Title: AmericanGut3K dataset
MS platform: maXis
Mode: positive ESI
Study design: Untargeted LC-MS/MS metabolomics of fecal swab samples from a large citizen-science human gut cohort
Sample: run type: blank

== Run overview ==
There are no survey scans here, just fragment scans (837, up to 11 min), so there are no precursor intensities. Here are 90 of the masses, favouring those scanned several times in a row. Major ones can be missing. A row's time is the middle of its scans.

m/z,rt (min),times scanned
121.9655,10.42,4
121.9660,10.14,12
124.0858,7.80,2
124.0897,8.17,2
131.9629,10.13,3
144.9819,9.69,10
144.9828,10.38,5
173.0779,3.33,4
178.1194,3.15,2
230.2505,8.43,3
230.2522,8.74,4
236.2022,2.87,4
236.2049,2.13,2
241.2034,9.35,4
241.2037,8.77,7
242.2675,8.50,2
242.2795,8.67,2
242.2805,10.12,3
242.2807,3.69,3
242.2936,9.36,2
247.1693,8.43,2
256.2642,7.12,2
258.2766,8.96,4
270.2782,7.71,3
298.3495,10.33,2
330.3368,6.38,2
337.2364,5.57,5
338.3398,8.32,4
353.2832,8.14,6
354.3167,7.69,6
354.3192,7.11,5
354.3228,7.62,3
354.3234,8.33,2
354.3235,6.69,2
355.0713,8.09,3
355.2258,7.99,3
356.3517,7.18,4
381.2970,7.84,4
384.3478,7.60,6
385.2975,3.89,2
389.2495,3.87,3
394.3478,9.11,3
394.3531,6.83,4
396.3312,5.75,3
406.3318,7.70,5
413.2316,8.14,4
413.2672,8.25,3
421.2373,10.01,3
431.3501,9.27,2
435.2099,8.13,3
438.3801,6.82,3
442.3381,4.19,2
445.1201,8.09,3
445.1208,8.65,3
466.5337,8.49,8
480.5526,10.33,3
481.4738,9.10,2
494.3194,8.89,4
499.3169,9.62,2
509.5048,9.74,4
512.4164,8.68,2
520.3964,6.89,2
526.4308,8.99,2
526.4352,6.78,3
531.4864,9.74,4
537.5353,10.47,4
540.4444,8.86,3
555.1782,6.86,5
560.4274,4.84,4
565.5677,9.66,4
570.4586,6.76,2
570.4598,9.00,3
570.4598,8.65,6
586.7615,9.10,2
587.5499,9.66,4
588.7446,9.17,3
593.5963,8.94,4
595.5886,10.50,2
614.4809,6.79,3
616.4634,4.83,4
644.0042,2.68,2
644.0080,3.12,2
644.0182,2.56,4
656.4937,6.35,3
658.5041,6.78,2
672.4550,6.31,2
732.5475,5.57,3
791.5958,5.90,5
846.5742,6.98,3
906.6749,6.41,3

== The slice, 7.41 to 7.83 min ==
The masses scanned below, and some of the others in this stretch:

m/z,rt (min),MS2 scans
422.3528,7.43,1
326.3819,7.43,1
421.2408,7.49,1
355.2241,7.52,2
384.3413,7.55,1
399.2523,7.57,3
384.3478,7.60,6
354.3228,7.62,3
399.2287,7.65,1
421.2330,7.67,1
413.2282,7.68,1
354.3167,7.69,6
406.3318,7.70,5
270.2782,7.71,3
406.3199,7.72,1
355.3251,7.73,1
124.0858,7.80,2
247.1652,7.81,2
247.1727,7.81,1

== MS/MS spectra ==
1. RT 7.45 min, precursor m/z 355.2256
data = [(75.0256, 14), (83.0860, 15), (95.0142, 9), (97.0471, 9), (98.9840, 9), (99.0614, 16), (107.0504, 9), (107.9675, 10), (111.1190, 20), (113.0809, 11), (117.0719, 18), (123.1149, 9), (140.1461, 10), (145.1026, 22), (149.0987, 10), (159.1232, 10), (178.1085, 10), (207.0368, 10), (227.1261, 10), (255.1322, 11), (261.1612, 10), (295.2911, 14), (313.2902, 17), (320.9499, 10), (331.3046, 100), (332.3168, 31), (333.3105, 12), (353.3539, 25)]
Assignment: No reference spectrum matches. No confident formula. Low-mass fragments fit 159.1232 C6H15N4O+, 113.0809 C4H9N4+, 83.0860 C6H11+.

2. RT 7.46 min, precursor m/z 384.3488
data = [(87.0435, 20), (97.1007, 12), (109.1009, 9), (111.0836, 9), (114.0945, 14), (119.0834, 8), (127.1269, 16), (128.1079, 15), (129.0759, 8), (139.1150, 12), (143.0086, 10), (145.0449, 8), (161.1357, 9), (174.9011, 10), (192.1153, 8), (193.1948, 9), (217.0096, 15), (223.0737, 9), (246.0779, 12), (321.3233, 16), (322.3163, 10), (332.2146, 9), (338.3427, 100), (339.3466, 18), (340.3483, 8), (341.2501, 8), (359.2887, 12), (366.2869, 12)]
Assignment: Best ion formula, uncertain: C23H46NO3+.

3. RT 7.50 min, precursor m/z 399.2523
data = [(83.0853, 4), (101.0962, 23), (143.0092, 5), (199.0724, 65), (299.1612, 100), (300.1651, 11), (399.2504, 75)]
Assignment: [M+H]+ of Tri(butoxyethyl)phosphate (C18H39O7P); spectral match. CCCCOCCOP(=O)(OCCOCCCC)OCCOCCCC Stereochemistry is not determined.
Peak assignments:
  399.2504 C18H40O7P+ (precursor)
  299.1612 C12H28O6P+ (*OP(=O)(OCCOCCCC)OCCOCCCC)
  199.0724 C6H16O5P+
  143.0092 C2H8O5P+
  101.0962 C6H13O+ (*CCOCCCC)
  83.0853 C6H11+

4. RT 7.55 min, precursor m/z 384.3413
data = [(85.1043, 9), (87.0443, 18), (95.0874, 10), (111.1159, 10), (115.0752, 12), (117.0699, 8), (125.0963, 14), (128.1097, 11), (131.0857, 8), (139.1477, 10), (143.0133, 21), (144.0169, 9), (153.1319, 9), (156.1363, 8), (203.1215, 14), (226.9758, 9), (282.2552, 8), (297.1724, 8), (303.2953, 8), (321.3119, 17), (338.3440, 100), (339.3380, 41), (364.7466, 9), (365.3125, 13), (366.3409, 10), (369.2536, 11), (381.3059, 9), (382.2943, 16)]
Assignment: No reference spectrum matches. No confident formula. Low-mass fragments fit 139.1477 C10H19+, 131.0857 C10H11+, 125.0963 C8H13O+, 117.0699 C9H9+, 111.1159 C8H15+, 87.0443 C4H7O2+.

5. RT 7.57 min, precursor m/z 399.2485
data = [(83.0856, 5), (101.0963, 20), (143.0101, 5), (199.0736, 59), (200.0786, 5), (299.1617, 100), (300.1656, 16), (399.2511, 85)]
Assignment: Level 2: Tri(butoxyethyl)phosphate | C18H39O7P | [M+H]+ | CCCCOCCOP(=O)(OCCOCCCC)OCCOCCCC.
Peak assignments:
  399.2511 C18H40O7P+ (precursor)
  299.1617 C12H28O6P+ (*OP(=O)(OCCOCCCC)OCCOCCCC)
  199.0736 C6H16O5P+
  143.0101 C2H8O5P+
  101.0963 C6H13O+ (*CCOCCCC)
  83.0856 C6H11+

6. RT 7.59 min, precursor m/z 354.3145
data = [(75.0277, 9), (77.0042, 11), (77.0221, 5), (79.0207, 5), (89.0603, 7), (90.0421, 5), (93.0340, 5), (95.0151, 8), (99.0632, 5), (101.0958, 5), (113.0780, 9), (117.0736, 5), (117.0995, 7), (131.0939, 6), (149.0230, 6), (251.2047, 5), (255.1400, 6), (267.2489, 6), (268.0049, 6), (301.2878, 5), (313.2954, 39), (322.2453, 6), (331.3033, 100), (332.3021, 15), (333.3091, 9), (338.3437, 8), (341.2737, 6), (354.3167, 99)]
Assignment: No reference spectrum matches. No confident formula. Low-mass fragments fit 89.0603 C4H9O2+, 77.0221 C2H5O3+.

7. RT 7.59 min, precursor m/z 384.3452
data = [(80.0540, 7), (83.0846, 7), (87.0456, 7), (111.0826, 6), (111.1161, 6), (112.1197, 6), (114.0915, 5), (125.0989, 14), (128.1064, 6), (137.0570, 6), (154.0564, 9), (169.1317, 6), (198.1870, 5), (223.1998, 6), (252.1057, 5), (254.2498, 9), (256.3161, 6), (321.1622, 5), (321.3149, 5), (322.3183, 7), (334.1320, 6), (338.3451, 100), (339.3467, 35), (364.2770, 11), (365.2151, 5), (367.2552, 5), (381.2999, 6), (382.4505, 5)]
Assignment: Ion formula C23H46NO3+; adduct and structure open. A better scan would help confirm this.

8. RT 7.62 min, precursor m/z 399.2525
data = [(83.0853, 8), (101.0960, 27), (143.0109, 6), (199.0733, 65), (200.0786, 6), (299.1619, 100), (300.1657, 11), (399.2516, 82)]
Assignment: [M+H]+ of Tri(butoxyethyl)phosphate (C18H39O7P); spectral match. CCCCOCCOP(=O)(OCCOCCCC)OCCOCCCC.
Peak assignments:
  399.2516 C18H40O7P+ (precursor)
  299.1619 C12H28O6P+ (*OP(=O)(OCCOCCCC)OCCOCCCC)
  199.0733 C6H16O5P+
  143.0109 C2H8O5P+
  101.0960 C6H13O+ (*CCOCCCC)
  83.0853 C6H11+

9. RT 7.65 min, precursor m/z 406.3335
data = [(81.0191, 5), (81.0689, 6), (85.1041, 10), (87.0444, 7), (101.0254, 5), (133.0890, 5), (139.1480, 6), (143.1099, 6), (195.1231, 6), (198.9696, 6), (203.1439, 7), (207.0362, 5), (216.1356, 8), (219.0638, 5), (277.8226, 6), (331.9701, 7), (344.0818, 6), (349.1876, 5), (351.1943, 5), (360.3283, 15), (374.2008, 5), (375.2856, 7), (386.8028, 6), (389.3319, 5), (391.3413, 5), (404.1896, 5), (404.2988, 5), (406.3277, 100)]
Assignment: Best ion formula, uncertain: C25H44NO3+. A better scan would help confirm this.

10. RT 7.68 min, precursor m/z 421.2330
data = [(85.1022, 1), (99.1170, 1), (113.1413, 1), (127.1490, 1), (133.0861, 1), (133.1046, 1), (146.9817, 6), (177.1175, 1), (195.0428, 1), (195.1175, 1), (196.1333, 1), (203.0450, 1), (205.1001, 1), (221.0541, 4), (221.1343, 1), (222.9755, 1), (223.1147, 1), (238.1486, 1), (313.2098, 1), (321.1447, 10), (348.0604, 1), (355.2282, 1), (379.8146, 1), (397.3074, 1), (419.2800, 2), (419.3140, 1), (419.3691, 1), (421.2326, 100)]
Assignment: [M+Na]+ of C18H39O7P; best candidate, uncertain: Tri(butoxyethyl)phosphate, CCCCOCCOP(=O)(OCCOCCCC)OCCOCCCC. (p = 0.63).
Peak assignments:
  421.2326 C18H39NaO7P+ (precursor)
  321.1447 C12H27NaO6P+
  221.0541 C6H15NaO5P+
  195.1175 C15H15+
  146.9817 C2H5NaO4P+
  133.0861 C6H13O3+
  99.1170 C7H15+
Chance of each structure for C18H39O7P [M+Na]+:
  Tri(butoxyethyl)phosphate, CCCCOCCOP(=O)(OCCOCCCC)OCCOCCCC, p=63%
  tris[2-(2-methylpropoxy)ethyl] phosphate, CC(C)COCCOP(=O)(OCCOCC(C)C)OCCOCC(C)C, p=6%
  tris(6-hydroxyhexyl) phosphate, O=P(OCCCCCCO)(OCCCCCCO)OCCCCCCO, p=6%
  something else, p=25%

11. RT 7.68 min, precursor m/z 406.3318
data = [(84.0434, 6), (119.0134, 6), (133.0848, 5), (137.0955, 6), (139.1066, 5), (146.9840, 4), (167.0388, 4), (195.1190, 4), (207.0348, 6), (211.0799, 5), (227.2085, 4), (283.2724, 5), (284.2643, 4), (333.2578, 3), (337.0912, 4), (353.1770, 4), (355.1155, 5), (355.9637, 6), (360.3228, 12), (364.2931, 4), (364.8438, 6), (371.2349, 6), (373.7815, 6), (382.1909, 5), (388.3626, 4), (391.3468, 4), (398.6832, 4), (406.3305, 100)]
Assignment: Ion formula C25H44NO3+; adduct and structure open.

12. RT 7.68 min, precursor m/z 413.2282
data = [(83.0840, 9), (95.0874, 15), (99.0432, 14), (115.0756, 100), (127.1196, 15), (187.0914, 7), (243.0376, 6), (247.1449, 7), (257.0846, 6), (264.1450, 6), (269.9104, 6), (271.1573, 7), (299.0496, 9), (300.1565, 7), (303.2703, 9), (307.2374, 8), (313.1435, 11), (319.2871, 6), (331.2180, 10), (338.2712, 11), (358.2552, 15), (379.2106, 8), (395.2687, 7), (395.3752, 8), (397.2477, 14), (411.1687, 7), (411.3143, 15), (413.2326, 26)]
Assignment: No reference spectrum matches. No confident formula. Low-mass fragments fit 115.0756 C6H11O2+.

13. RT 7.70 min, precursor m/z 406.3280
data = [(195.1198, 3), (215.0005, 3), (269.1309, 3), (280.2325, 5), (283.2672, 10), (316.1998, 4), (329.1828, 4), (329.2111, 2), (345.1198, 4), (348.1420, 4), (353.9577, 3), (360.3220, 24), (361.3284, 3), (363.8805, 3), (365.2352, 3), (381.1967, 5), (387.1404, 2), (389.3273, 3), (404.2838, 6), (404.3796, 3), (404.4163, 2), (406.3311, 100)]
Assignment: Ion formula C23H45NNaO3+; adduct and structure open. This ion alone may not settle the call.

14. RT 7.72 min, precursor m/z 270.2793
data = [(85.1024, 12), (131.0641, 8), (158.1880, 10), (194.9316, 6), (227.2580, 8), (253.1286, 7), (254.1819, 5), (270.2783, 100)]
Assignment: Best ion formula, uncertain: C17H36NO+. A better scan would help confirm this.

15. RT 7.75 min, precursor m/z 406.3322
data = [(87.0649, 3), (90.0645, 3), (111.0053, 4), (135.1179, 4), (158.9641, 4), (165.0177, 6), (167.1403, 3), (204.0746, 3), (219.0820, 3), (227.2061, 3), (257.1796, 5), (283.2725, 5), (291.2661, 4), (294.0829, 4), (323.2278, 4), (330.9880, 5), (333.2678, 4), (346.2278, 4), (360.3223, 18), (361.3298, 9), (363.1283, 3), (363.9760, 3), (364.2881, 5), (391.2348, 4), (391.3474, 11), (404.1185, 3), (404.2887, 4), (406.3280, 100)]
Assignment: Best ion formula, uncertain: C25H44NO3+.

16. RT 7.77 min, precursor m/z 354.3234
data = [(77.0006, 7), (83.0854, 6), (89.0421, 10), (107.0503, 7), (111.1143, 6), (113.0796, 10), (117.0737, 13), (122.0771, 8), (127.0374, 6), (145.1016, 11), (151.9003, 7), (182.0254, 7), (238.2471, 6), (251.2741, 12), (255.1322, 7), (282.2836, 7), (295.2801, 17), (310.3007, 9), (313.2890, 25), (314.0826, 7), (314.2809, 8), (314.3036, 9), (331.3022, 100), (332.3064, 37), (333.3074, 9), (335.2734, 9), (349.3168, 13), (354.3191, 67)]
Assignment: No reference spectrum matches. No confident formula. Low-mass fragments fit 145.1016 C11H13+, 83.0854 C6H11+.

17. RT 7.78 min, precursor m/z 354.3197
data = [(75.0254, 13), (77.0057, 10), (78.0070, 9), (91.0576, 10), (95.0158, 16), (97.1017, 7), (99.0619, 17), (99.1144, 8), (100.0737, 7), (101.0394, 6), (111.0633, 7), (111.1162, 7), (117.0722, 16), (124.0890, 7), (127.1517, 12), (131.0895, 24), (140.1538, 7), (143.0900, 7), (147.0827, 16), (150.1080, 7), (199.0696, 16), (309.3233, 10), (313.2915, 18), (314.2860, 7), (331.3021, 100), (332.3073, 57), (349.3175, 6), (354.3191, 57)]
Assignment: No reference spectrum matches. No confident formula. Low-mass fragments fit 111.1162 C8H15+, 101.0394 C8H5+, 97.1017 C7H13+.

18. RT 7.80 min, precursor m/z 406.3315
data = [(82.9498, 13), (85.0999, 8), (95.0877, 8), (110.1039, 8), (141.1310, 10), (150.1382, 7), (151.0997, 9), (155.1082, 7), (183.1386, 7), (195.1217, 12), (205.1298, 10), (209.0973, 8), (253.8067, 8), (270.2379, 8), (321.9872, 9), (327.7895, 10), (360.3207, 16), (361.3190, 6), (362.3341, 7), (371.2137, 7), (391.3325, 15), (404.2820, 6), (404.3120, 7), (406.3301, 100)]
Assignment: Best ion formula, uncertain: C25H44NO3+. A better scan would help confirm this.

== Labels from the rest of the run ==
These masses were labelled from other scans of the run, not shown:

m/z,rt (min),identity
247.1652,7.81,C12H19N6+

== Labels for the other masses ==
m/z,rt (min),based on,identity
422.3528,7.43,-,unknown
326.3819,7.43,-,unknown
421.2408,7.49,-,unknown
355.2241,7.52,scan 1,unknown
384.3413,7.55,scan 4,unknown
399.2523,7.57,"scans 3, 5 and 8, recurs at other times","putatively Tri(butoxyethyl)phosphate, C18H39O7P [M+H]+, usually a lab contaminant (perhaps background, or a peak's tail)"
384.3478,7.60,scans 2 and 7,tentatively C23H46NO3+
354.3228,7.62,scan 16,unknown
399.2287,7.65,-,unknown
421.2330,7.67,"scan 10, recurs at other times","tentatively Tri(butoxyethyl)phosphate, C18H39O7P [M+Na]+, usually a lab contaminant (perhaps background, or a peak's tail)"
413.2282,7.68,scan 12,unknown
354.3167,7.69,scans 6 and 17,unknown
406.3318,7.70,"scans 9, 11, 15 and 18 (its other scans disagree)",tentatively C25H44NO3+
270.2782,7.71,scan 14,tentatively C17H36NO+
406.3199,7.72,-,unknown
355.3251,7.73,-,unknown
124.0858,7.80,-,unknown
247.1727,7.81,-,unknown